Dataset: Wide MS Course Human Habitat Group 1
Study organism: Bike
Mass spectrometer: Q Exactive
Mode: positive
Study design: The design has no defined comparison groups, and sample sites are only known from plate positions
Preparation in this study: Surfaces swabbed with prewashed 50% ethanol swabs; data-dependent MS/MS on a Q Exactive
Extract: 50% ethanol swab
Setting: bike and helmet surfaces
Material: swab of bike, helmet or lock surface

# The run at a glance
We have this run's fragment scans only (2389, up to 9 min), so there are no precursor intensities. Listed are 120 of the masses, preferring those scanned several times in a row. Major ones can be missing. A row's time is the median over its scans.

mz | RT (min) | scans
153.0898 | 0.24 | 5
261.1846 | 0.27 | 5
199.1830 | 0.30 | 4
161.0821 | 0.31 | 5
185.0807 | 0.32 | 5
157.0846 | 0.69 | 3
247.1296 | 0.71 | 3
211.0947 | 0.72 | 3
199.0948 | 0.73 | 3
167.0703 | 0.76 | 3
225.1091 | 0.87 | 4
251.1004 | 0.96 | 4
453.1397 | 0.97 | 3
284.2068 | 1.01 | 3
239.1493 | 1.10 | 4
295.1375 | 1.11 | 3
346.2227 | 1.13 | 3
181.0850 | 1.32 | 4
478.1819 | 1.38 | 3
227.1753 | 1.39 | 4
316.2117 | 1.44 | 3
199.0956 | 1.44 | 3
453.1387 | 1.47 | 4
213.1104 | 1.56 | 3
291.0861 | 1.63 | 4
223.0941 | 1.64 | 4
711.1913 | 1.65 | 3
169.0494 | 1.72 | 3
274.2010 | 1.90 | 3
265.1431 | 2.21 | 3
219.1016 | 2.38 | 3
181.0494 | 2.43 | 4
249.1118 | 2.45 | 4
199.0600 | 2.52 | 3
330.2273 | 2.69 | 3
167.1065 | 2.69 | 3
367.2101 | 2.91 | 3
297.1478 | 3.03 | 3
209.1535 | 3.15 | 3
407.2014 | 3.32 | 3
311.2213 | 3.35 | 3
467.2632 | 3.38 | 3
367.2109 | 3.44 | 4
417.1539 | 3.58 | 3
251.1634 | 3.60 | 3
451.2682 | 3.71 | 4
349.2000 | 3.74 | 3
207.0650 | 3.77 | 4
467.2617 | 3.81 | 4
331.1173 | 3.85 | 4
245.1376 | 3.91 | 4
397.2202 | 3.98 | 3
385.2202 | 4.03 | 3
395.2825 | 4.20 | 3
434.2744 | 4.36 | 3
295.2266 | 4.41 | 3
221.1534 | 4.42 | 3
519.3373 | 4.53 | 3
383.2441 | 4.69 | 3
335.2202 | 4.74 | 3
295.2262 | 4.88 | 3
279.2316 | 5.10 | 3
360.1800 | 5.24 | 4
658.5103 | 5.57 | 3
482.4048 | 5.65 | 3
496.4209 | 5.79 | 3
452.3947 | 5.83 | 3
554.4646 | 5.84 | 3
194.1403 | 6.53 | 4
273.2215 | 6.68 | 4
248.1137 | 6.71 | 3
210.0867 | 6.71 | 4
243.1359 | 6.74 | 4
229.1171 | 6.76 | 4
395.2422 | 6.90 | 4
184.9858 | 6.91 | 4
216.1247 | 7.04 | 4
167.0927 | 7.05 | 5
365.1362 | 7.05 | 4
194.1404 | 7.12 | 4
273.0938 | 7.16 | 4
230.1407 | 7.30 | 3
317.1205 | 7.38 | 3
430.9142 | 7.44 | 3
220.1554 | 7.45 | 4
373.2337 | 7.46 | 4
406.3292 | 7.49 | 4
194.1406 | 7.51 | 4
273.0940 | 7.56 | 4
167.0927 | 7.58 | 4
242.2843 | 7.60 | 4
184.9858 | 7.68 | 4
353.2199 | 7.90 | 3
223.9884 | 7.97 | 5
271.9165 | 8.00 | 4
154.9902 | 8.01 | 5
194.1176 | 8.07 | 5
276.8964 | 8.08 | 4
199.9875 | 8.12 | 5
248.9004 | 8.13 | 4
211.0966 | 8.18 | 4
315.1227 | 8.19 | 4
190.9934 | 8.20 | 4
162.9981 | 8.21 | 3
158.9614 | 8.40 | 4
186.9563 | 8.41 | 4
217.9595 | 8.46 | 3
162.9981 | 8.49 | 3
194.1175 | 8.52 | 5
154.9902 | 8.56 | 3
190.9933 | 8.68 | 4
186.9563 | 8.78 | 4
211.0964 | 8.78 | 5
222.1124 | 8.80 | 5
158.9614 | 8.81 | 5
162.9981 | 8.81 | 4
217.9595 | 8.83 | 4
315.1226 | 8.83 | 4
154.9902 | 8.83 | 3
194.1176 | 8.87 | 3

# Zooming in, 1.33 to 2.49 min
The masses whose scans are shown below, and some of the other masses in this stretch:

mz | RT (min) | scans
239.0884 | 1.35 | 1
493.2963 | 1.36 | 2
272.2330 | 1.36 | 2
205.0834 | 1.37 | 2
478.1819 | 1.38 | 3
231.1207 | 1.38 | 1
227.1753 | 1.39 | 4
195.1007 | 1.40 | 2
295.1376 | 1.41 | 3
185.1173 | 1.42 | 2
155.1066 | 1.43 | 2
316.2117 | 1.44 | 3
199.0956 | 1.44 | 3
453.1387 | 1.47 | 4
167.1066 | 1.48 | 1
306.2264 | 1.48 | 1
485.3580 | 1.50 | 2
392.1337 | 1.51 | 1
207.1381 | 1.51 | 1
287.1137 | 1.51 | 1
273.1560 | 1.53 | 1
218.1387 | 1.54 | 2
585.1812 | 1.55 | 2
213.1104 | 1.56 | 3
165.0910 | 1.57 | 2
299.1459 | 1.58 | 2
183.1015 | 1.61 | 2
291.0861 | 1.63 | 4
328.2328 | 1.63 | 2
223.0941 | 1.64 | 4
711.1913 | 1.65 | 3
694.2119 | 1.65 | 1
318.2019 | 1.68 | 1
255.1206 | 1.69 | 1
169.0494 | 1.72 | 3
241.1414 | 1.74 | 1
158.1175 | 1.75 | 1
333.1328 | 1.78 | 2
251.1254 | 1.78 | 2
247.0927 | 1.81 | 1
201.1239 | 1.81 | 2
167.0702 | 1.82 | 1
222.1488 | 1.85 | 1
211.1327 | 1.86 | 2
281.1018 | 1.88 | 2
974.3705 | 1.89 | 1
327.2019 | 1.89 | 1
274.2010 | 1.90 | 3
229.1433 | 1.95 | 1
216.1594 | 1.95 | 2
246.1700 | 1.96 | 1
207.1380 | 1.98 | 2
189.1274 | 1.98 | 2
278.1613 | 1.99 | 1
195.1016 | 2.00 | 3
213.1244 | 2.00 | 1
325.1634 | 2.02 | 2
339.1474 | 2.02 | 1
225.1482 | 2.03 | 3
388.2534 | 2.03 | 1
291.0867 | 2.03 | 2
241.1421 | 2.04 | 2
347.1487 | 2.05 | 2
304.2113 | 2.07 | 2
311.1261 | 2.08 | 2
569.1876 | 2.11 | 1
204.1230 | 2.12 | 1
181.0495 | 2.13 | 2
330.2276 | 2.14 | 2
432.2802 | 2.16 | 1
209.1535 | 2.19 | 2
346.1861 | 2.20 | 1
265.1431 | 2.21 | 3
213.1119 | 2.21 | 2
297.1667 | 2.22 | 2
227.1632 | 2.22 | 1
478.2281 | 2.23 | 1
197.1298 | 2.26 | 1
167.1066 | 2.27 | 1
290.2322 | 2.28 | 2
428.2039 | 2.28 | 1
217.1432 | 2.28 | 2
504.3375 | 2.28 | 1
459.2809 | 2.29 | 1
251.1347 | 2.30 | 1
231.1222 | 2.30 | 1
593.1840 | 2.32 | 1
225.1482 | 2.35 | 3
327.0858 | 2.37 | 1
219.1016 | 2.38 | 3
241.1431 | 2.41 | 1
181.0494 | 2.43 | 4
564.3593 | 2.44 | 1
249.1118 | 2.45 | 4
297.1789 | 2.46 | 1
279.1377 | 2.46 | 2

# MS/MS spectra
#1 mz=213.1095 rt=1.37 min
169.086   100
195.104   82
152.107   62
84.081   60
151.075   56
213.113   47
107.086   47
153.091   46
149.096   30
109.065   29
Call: No formula scored well. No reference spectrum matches.

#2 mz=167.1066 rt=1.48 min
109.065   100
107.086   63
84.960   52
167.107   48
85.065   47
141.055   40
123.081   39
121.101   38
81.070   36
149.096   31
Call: Likely formula C10H14O2 ([M+H]+, ion C10H15O2+).
Peak formulas, by exact mass: 81.070: C6H9+ (C4H6O2 lost); 85.065: C5H9O+ (C5H6O lost); 107.086: C8H11+ (C2H4O2 lost); 109.065: C7H9O+ (C3H6O lost); 121.101: C9H13+ (CH2O2 lost); 149.096: C10H13O+ (H2O lost); 167.107: C10H15O2+ (precursor)

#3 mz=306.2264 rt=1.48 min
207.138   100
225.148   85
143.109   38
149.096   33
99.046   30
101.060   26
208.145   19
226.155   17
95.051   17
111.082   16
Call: Low-mass fragments fit 101.060 C5H9O2+. No formula scored well. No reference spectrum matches.

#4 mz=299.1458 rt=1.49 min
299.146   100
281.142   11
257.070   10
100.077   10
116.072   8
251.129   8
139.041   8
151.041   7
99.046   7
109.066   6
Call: No formula scored well. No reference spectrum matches.

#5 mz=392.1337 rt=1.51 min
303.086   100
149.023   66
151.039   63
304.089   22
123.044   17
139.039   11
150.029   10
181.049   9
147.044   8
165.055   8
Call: Likely formula C19H18O8 ([M+NH4]+, ion C19H22NO8+).
Peak formulas, by exact mass: 123.044: C7H7O2+; 139.039: C7H7O3+; 147.044: C9H7O2+; 149.023: C8H5O3+; 151.039: C8H7O3+; 165.055: C9H9O3+; 181.049: C9H9O4+; 303.086: C16H15O6+ (C3H7NO2 lost)

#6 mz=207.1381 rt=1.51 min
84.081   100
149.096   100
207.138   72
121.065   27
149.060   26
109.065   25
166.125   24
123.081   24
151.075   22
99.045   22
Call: Losses from the precursor: C4H8 to 151.075. Low-mass fragments fit 149.096 C10H13O+, 121.065 C8H9O+, 109.065 C7H9O+, 99.045 C5H7O2+, 84.081 C5H10N+. Often a marker: 84.081 (lysine or pipecolate immonium); isomers are possible. No formula scored well. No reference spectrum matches.

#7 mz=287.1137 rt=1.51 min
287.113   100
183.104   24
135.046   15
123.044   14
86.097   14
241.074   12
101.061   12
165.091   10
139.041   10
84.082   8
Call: Low-mass fragments fit 123.044 C7H7O2+, 86.097 C5H12N+. Often a marker: 86.097 (leucine or isoleucine immonium); isomers are possible. No formula scored well. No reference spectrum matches.

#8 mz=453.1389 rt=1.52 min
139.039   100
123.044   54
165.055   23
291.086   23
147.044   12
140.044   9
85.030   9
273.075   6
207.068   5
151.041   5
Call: Tentatively Catechin 7-O-glucopyranoside, OCC1OC(Oc2cc(O)c3c(c2)OC(c2ccc(O)c(O)c2)C(O)C3)C(O)C(O)C1O or a related isomer (C21H24O11, [M+H]+). Class: Flavonoids.
Peak formulas, by exact mass: 123.044: C7H7O2+; 139.039: C7H7O3+; 147.044: C9H7O2+; 165.055: C9H9O3+; 273.075: C15H13O5+; 291.086: C15H15O6+

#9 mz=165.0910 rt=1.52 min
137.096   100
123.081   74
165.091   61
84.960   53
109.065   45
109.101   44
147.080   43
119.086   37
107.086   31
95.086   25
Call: Losses from the precursor: H2O to 147.080, CO to 137.096, CH2O2 to 119.086. Low-mass fragments fit 137.096 C9H13O+, 119.086 C9H11+, 109.101 C8H13+, 109.065 C7H9O+, 107.086 C8H11+, 95.086 C7H11+. No formula scored well. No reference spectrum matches.

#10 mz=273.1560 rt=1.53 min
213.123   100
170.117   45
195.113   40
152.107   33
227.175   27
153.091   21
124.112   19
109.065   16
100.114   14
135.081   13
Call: Ranked ion formulas (unconfirmed): C11H21N4O4+, score 0.89. If right, neutral C11H20N4O4, [M+H]+. Assuming C11H21N4O4+: peaks explained: 213.123 C10H17N2O3+, 195.113 C10H15N2O2+, 170.117 C9H16NO2+, 153.091 C9H13O2+, 152.107 C9H14NO+, 124.112 C8H14N+, 109.065 C7H9O+. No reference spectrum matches.

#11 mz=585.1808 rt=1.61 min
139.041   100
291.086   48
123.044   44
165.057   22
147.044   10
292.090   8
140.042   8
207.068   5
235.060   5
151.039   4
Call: The ion is C26H33O15+. Much of the strong signal is not assigned to this ion.

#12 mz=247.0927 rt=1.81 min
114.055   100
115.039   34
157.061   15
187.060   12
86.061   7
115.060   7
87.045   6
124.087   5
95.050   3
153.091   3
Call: Likely formula C9H14N2O6 ([M+H]+, ion C9H15N2O6+).
Peak formulas, by exact mass: 86.061: C4H8NO+; 87.045: C4H7O2+; 114.055: C5H8NO2+; 115.039: C5H7O3+; 157.061: C6H9N2O3+ (C3H6O3 lost); 187.060: C8H11O5+ (CH4N2O lost)

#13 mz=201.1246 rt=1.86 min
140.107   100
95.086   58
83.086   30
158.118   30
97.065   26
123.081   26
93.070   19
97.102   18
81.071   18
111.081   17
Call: The ion is C9H17N2O3+.
Peak formulas, by exact mass: 81.071: C6H9+; 83.086: C6H11+; 93.070: C7H9+; 95.086: C7H11+; 97.065: C6H9O+; 97.102: C7H13+; 111.081: C7H11O+ (C2H6N2O2 lost); 140.107: C8H14NO+ (CH3NO2 lost); 158.118: C8H16NO2+ (HNCO lost)

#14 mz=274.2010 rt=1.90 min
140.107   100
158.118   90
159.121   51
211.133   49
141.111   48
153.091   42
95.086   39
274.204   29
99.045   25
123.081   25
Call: The ion is C14H28NO4+.
Peak formulas, by exact mass: 95.086: C7H11+; 99.045: C5H7O2+; 158.118: C8H16NO2+; 211.133: C12H19O3+; 274.204: C14H28NO4+ (precursor)

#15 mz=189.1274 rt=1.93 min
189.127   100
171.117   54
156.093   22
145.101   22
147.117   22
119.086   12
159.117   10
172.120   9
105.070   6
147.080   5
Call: The ion is C13H17O+.
Peak formulas, by exact mass: 105.070: C8H9+ (C5H8O lost); 119.086: C9H11+ (C4H6O lost); 145.101: C11H13+ (C2H4O lost); 147.080: C10H11O+ (C3H6 lost); 147.117: C11H15+ (C2H2O lost); 156.093: C12H12+•; 159.117: C12H15+ (CH2O lost); 171.117: C13H15+ (H2O lost); 189.127: C13H17O+ (precursor)

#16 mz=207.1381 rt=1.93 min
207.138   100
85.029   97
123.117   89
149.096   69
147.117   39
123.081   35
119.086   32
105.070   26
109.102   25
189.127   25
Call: The ion is C13H19O2+.
Peak formulas, by exact mass: 85.029: C4H5O2+; 105.070: C8H9+; 109.102: C8H13+ (C5H6O2 lost); 119.086: C9H11+ (C4H8O2 lost); 123.117: C9H15+ (C4H4O2 lost); 147.117: C11H15+ (C2H4O2 lost); 149.096: C10H13O+ (C3H6O lost); 189.127: C13H17O+ (H2O lost); 207.138: C13H19O2+ (precursor)

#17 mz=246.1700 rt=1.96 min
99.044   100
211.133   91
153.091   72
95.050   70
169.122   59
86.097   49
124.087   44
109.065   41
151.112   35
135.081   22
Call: The ion is C12H24NO4+.
Peak formulas, by exact mass: 95.050: C6H7O+; 99.044: C5H7O2+; 109.065: C7H9O+; 151.112: C10H15O+; 153.091: C9H13O2+; 169.122: C10H17O2+ (C2H7NO2 lost); 211.133: C12H19O3+ (H2O + NH3 lost)

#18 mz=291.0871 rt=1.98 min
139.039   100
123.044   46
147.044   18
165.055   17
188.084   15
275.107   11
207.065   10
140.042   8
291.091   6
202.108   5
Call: Formula C15H14O6, ion [M+H]+. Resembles epicatechin (Oc1cc(O)c2c(c1)OC(c1ccc(O)c(O)c1)C(O)C2) but not peak for peak; possibly an isomer. Ambiguous: 3`,4,4`,5,7-Pentahydroxyflavan (Oc1cc(O)c2c(c1)OC(c1ccc(O)c(O)c1)CC2O) fits too.
Peak formulas, by exact mass: 123.044: C7H7O2+; 139.039: C7H7O3+; 147.044: C9H7O2+; 165.055: C9H9O3+; 207.065: C11H11O4+ (C4H4O2 lost)

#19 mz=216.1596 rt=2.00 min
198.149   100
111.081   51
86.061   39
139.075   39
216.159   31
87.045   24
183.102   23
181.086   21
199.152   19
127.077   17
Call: Likely formula C11H21NO3 ([M+H]+, ion C11H22NO3+).
Peak formulas, by exact mass: 86.061: C4H8NO+; 87.045: C4H7O2+; 111.081: C7H11O+; 139.075: C8H11O2+; 198.149: C11H20NO2+ (H2O lost); 216.159: C11H22NO3+ (precursor)

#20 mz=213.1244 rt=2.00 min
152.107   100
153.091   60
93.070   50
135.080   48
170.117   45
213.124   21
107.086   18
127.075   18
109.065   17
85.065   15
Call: Likely formula C10H16N2O3 ([M+H]+, ion C10H17N2O3+).
Peak formulas, by exact mass: 85.065: C5H9O+; 93.070: C7H9+; 107.086: C8H11+; 109.065: C7H9O+; 127.075: C7H11O2+ (C3H6N2O lost); 152.107: C9H14NO+ (CH3NO2 lost); 153.091: C9H13O2+ (CH4N2O lost); 170.117: C9H16NO2+ (HNCO lost); 213.124: C10H17N2O3+ (precursor)

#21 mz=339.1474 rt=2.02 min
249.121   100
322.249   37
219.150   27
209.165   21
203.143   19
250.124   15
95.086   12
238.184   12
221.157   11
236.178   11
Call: Low-mass fragments fit 95.086 C7H11+. No formula scored well. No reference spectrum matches.

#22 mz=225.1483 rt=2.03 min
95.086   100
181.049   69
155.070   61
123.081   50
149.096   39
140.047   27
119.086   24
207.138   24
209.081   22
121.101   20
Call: Likely formula C13H20O3 ([M+H]+, ion C13H21O3+).
Peak formulas, by exact mass: 95.086: C7H11+; 119.086: C9H11+; 121.101: C9H13+; 140.047: C7H8O3+•; 149.096: C10H13O+ (C3H8O2 lost); 155.070: C8H11O3+ (C5H10 lost); 207.138: C13H19O2+ (H2O lost)

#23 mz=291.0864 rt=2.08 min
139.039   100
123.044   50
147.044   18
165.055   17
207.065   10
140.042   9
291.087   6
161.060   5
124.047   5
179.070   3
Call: epicatechin, C15H14O6, [M+H]+, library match (level 2). SMILES Oc1cc(O)c2c(c1)OC(c1ccc(O)c(O)c1)C(O)C2 Ambiguous: 3`,4,4`,5,7-Pentahydroxyflavan (Oc1cc(O)c2c(c1)OC(c1ccc(O)c(O)c1)CC2O) fits too.
Peak formulas, by exact mass: 123.044: C7H7O2+; 139.039: C7H7O3+; 147.044: C9H7O2+; 161.060: C10H9O2+; 165.055: C9H9O3+; 179.070: C10H11O3+; 207.065: C11H11O4+ (C4H4O2 lost); 291.087: C15H15O6+ (precursor)

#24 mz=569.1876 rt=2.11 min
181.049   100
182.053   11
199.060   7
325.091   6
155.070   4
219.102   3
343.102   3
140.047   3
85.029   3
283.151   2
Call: Likely formula C26H32O14 ([M+H]+, ion C26H33O14+).
Peak formulas, by exact mass: 155.070: C8H11O3+; 181.049: C9H9O4+; 199.060: C9H11O5+; 325.091: C15H17O8+

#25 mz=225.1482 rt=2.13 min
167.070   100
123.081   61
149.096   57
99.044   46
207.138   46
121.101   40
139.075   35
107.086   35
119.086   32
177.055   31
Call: The ion is C13H21O3+.
Peak formulas, by exact mass: 99.044: C5H7O2+; 107.086: C8H11+; 119.086: C9H11+; 121.101: C9H13+; 139.075: C8H11O2+ (C5H10O lost); 149.096: C10H13O+ (C3H8O2 lost); 167.070: C9H11O3+ (C4H10 lost); 207.138: C13H19O2+ (H2O lost)

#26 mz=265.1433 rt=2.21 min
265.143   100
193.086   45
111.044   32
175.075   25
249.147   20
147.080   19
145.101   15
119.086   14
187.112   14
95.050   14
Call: The ion is C15H21O4+.
Peak formulas, by exact mass: 95.050: C6H7O+; 111.044: C6H7O2+; 119.086: C9H11+; 145.101: C11H13+; 147.080: C10H11O+; 175.075: C11H11O2+ (C4H10O2 lost); 187.112: C13H15O+ (C2H6O3 lost); 193.086: C11H13O3+ (C4H8O lost); 265.143: C15H21O4+ (precursor)

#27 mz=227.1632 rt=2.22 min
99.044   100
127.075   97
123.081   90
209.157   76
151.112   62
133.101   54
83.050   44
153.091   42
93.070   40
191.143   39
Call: Likely formula C13H22O3 ([M+H]+, ion C13H23O3+).
Peak formulas, by exact mass: 83.050: C5H7O+; 93.070: C7H9+; 99.044: C5H7O2+; 127.075: C7H11O2+; 133.101: C10H13+; 151.112: C10H15O+ (C3H8O2 lost); 153.091: C9H13O2+ (C4H10O lost); 191.143: C13H19O+ (2 H2O lost)

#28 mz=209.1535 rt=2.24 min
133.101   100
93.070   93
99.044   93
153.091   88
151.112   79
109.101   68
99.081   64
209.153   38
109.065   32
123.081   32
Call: Formula only (level 4): ion C13H21O2+; adduct uncertain.
Peak formulas, by exact mass: 93.070: C7H9+; 99.044: C5H7O2+; 99.081: C6H11O+; 109.065: C7H9O+; 109.101: C8H13+; 133.101: C10H13+ (C3H8O2 lost); 151.112: C10H15O+ (C3H6O lost); 153.091: C9H13O2+ (C4H8 lost); 209.153: C13H21O2+ (precursor)

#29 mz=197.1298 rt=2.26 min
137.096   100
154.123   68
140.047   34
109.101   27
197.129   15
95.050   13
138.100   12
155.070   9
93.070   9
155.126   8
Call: Likely formula C10H16N2O2 ([M+H]+, ion C10H17N2O2+).
Peak formulas, by exact mass: 93.070: C7H9+; 95.050: C6H7O+; 109.101: C8H13+ (C2H4N2O2 lost); 137.096: C9H13O+ (CH4N2O lost); 154.123: C9H16NO+ (HNCO lost); 197.129: C10H17N2O2+ (precursor)

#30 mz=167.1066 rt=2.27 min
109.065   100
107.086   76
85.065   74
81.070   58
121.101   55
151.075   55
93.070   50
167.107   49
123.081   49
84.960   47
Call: Likely formula C10H14O2 ([M+H]+, ion C10H15O2+).
Peak formulas, by exact mass: 81.070: C6H9+ (C4H6O2 lost); 85.065: C5H9O+ (C5H6O lost); 93.070: C7H9+ (C3H6O2 lost); 107.086: C8H11+ (C2H4O2 lost); 109.065: C7H9O+ (C3H6O lost); 121.101: C9H13+ (CH2O2 lost); 151.075: C9H11O2+ (CH4 lost); 167.107: C10H15O2+ (precursor)

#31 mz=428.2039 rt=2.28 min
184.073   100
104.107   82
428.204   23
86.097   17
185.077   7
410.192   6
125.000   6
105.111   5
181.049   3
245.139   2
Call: Probably LPC 9:1;O2, C17H34NO9P, as [M+H]+.
Peak formulas, by exact mass: 86.097: C5H12N+; 104.107: C5H14NO+; 125.000: C2H6O4P+; 184.073: C5H15NO4P+; 410.192: C17H33NO8P+ (H2O lost); 428.204: C17H35NO9P+ (precursor)

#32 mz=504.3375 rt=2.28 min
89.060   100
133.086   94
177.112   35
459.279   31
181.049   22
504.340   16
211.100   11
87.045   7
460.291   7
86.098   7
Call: [M+NH4]+ of C22H46O11; best candidate, uncertain: CCOCCOCCOCCOCCOCCOCCOCCOCCOCCOCCO. Class: Organooxygen compounds.
Candidates for C22H46O11 [M+NH4]+, with the chance of each: 62% CCOCCOCCOCCOCCOCCOCCOCCOCCOCCOCCO; 3% OCCOCCOCCOCCOCCCCOCCOCCOCCOCCOCCO; 35% other
Peak formulas, by exact mass: 89.060: C4H9O2+; 133.086: C6H13O3+; 177.112: C8H17O4+; 181.049: C9H9O4+; 211.100: C14H13NO+•; 459.279: C20H43O11+ (C2H7N lost); 504.340: C22H50NO11+ (precursor)

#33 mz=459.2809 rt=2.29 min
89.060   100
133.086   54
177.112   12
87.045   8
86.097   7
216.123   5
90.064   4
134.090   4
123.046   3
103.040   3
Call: Tentative composition C20H43O11+. Another ion of the same compound would help confirm this.
Peak formulas, by exact mass: 87.045: C4H7O2+; 89.060: C4H9O2+; 133.086: C6H13O3+; 177.112: C8H17O4+

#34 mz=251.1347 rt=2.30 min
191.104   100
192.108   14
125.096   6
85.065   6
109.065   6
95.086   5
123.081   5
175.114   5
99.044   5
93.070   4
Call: No formula scored well. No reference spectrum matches.

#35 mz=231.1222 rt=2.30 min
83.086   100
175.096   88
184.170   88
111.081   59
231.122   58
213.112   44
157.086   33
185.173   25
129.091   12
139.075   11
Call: Likely formula C11H18O5 ([M+H]+, ion C11H19O5+).
Candidates for C11H18O5 [M+H]+, with the chance of each: 23% 8-(oxiran-2-ylmethoxy)-8-oxooctanoic acid, O=C(O)CCCCCCC(=O)OCC1CO1; 77% other
Peak formulas, by exact mass: 83.086: C6H11+; 111.081: C7H11O+; 129.091: C7H13O2+; 139.075: C8H11O2+ (C3H8O3 lost); 157.086: C8H13O3+ (C3H6O2 lost); 175.096: C8H15O4+ (C3H4O lost); 213.112: C11H17O4+ (H2O lost); 231.122: C11H19O5+ (precursor)

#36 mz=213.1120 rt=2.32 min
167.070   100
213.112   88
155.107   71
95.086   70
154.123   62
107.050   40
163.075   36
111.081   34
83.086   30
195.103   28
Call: Likely formula C11H16O4 ([M+H]+, ion C11H17O4+).
Candidates for C11H16O4 [M+H]+, with the chance of each: 15% 4-(3-hydroxypropyl)-2,6-dimethoxyphenol, COc1cc(CCCO)cc(OC)c1O; 85% other
Peak formulas, by exact mass: 83.086: C6H11+; 95.086: C7H11+; 107.050: C7H7O+; 111.081: C7H11O+; 155.107: C9H15O2+ (C2H2O2 lost); 163.075: C10H11O2+; 167.070: C9H11O3+ (C2H6O lost); 213.112: C11H17O4+ (precursor)

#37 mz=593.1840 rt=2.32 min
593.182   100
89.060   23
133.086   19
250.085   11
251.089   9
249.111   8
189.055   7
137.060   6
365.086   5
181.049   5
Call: Low-mass fragments fit 133.086 C6H13O3+, 89.060 C4H9O2+. Often a marker: 133.086 (polyethylene glycol unit), 89.060 (polyethylene glycol unit); isomers are possible. No formula scored well. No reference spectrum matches.

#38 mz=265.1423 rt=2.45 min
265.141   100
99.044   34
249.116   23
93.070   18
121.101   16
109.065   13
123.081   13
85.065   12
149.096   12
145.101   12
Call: Low-mass fragments fit 145.101 C11H13+, 121.101 C9H13+, 109.065 C7H9O+, 99.044 C5H7O2+, 93.070 C7H9+, 85.065 C5H9O+. No formula scored well. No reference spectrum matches.

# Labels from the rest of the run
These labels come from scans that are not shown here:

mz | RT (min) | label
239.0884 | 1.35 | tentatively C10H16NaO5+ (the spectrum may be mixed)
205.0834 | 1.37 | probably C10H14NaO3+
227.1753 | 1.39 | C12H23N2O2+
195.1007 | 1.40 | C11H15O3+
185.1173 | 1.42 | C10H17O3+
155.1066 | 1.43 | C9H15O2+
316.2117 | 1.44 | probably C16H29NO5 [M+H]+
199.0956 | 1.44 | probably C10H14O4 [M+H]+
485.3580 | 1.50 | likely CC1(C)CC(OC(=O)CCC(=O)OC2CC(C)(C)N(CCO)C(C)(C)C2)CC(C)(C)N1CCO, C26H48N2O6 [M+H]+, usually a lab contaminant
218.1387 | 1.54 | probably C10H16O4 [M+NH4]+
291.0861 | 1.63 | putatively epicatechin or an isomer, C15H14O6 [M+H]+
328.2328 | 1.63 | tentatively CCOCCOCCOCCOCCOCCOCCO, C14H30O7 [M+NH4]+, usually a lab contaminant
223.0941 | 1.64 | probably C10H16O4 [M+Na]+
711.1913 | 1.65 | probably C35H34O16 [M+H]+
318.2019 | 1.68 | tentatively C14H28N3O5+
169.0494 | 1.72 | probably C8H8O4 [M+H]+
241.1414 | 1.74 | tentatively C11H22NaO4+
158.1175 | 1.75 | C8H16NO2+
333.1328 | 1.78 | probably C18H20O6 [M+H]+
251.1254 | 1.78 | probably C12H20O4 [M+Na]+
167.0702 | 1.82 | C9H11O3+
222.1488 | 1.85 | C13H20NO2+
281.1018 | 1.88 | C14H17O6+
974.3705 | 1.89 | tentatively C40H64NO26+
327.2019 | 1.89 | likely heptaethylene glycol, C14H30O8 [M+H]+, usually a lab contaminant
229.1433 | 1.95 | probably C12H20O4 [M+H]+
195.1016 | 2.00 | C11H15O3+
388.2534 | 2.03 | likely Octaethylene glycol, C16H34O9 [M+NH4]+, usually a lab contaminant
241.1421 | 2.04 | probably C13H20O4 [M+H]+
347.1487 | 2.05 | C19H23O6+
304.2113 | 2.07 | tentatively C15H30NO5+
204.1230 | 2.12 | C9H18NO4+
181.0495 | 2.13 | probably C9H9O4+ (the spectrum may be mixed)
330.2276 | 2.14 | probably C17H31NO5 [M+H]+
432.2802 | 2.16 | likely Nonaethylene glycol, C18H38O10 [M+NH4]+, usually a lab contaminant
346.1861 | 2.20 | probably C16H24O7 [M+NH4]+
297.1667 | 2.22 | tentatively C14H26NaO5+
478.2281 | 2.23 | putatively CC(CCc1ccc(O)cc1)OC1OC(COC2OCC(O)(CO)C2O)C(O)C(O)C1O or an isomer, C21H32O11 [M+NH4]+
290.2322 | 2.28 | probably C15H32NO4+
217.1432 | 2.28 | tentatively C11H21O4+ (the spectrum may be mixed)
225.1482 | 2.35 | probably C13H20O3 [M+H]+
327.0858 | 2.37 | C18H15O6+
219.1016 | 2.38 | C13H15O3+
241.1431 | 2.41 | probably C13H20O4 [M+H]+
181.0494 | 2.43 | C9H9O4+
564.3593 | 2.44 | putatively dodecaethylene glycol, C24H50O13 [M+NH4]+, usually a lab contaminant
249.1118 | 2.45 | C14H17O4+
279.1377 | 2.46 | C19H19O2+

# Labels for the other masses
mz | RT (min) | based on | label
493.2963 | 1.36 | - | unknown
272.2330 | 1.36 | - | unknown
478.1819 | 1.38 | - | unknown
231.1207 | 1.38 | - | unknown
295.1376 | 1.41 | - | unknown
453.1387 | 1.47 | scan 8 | tentatively Catechin 7-O-glucopyranoside or an isomer, C21H24O11 [M+H]+
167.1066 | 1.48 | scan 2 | probably C10H14O2 [M+H]+
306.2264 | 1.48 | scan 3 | unknown
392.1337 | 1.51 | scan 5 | probably C19H18O8 [M+NH4]+
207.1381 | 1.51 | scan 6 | unknown
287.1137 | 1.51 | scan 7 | unknown
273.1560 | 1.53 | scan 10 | unknown
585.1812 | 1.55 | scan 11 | probably C26H33O15+ (the spectrum may be mixed)
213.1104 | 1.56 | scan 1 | unknown
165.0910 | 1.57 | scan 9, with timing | probably [M+H-2H2O]+ of the molecule that gives 218.1387 (C10H16O4)
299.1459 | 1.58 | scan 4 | unknown
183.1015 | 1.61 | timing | probably [M+H-H2O]+ of the molecule that gives 218.1387 (C10H16O4)
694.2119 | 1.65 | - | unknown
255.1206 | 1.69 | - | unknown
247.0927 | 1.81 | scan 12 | probably C9H14N2O6 [M+H]+
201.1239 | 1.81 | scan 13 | C9H17N2O3+
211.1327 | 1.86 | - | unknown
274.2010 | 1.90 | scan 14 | C14H28NO4+
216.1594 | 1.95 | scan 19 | probably C11H21NO3 [M+H]+
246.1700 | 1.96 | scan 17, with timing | probably [M+NH4]+ of the molecule that gives 229.1433 (C12H20O4)
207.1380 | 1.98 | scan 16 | C13H19O2+
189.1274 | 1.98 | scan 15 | C13H17O+
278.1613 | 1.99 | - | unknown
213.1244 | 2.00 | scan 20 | probably C10H16N2O3 [M+H]+
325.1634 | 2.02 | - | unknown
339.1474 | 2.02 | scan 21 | unknown
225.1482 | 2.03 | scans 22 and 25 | probably C13H20O3 [M+H]+
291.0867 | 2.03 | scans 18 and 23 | putatively epicatechin or an isomer, C15H14O6 [M+H]+
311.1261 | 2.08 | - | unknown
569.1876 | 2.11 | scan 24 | probably C26H32O14 [M+H]+
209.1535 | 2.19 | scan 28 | C13H21O2+
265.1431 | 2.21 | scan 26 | C15H21O4+
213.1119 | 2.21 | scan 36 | probably C11H16O4 [M+H]+
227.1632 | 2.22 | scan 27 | probably C13H22O3 [M+H]+
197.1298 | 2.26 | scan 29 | probably C10H16N2O2 [M+H]+
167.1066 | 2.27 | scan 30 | probably C10H14O2 [M+H]+
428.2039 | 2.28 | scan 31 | likely LPC 9:1;O2, C17H34NO9P [M+H]+
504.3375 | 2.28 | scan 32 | tentatively CCOCCOCCOCCOCCOCCOCCOCCOCCOCCOCCO, C22H46O11 [M+NH4]+, usually a lab contaminant
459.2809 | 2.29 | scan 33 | tentatively C20H43O11+
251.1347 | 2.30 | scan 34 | unknown
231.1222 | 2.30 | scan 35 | probably C11H18O5 [M+H]+
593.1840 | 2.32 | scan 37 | unknown
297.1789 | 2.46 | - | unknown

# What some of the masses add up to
- At 1.54 min, 3 masses probably come from one molecule, C10H16O4: 218.1387 [M+NH4]+, 183.1015 [M+H-H2O]+ and 165.0910 [M+H-2H2O]+.
- At 1.95 min, 2 masses probably come from one molecule, C12H20O4: 229.1433 [M+H]+ and 246.1700 [M+NH4]+.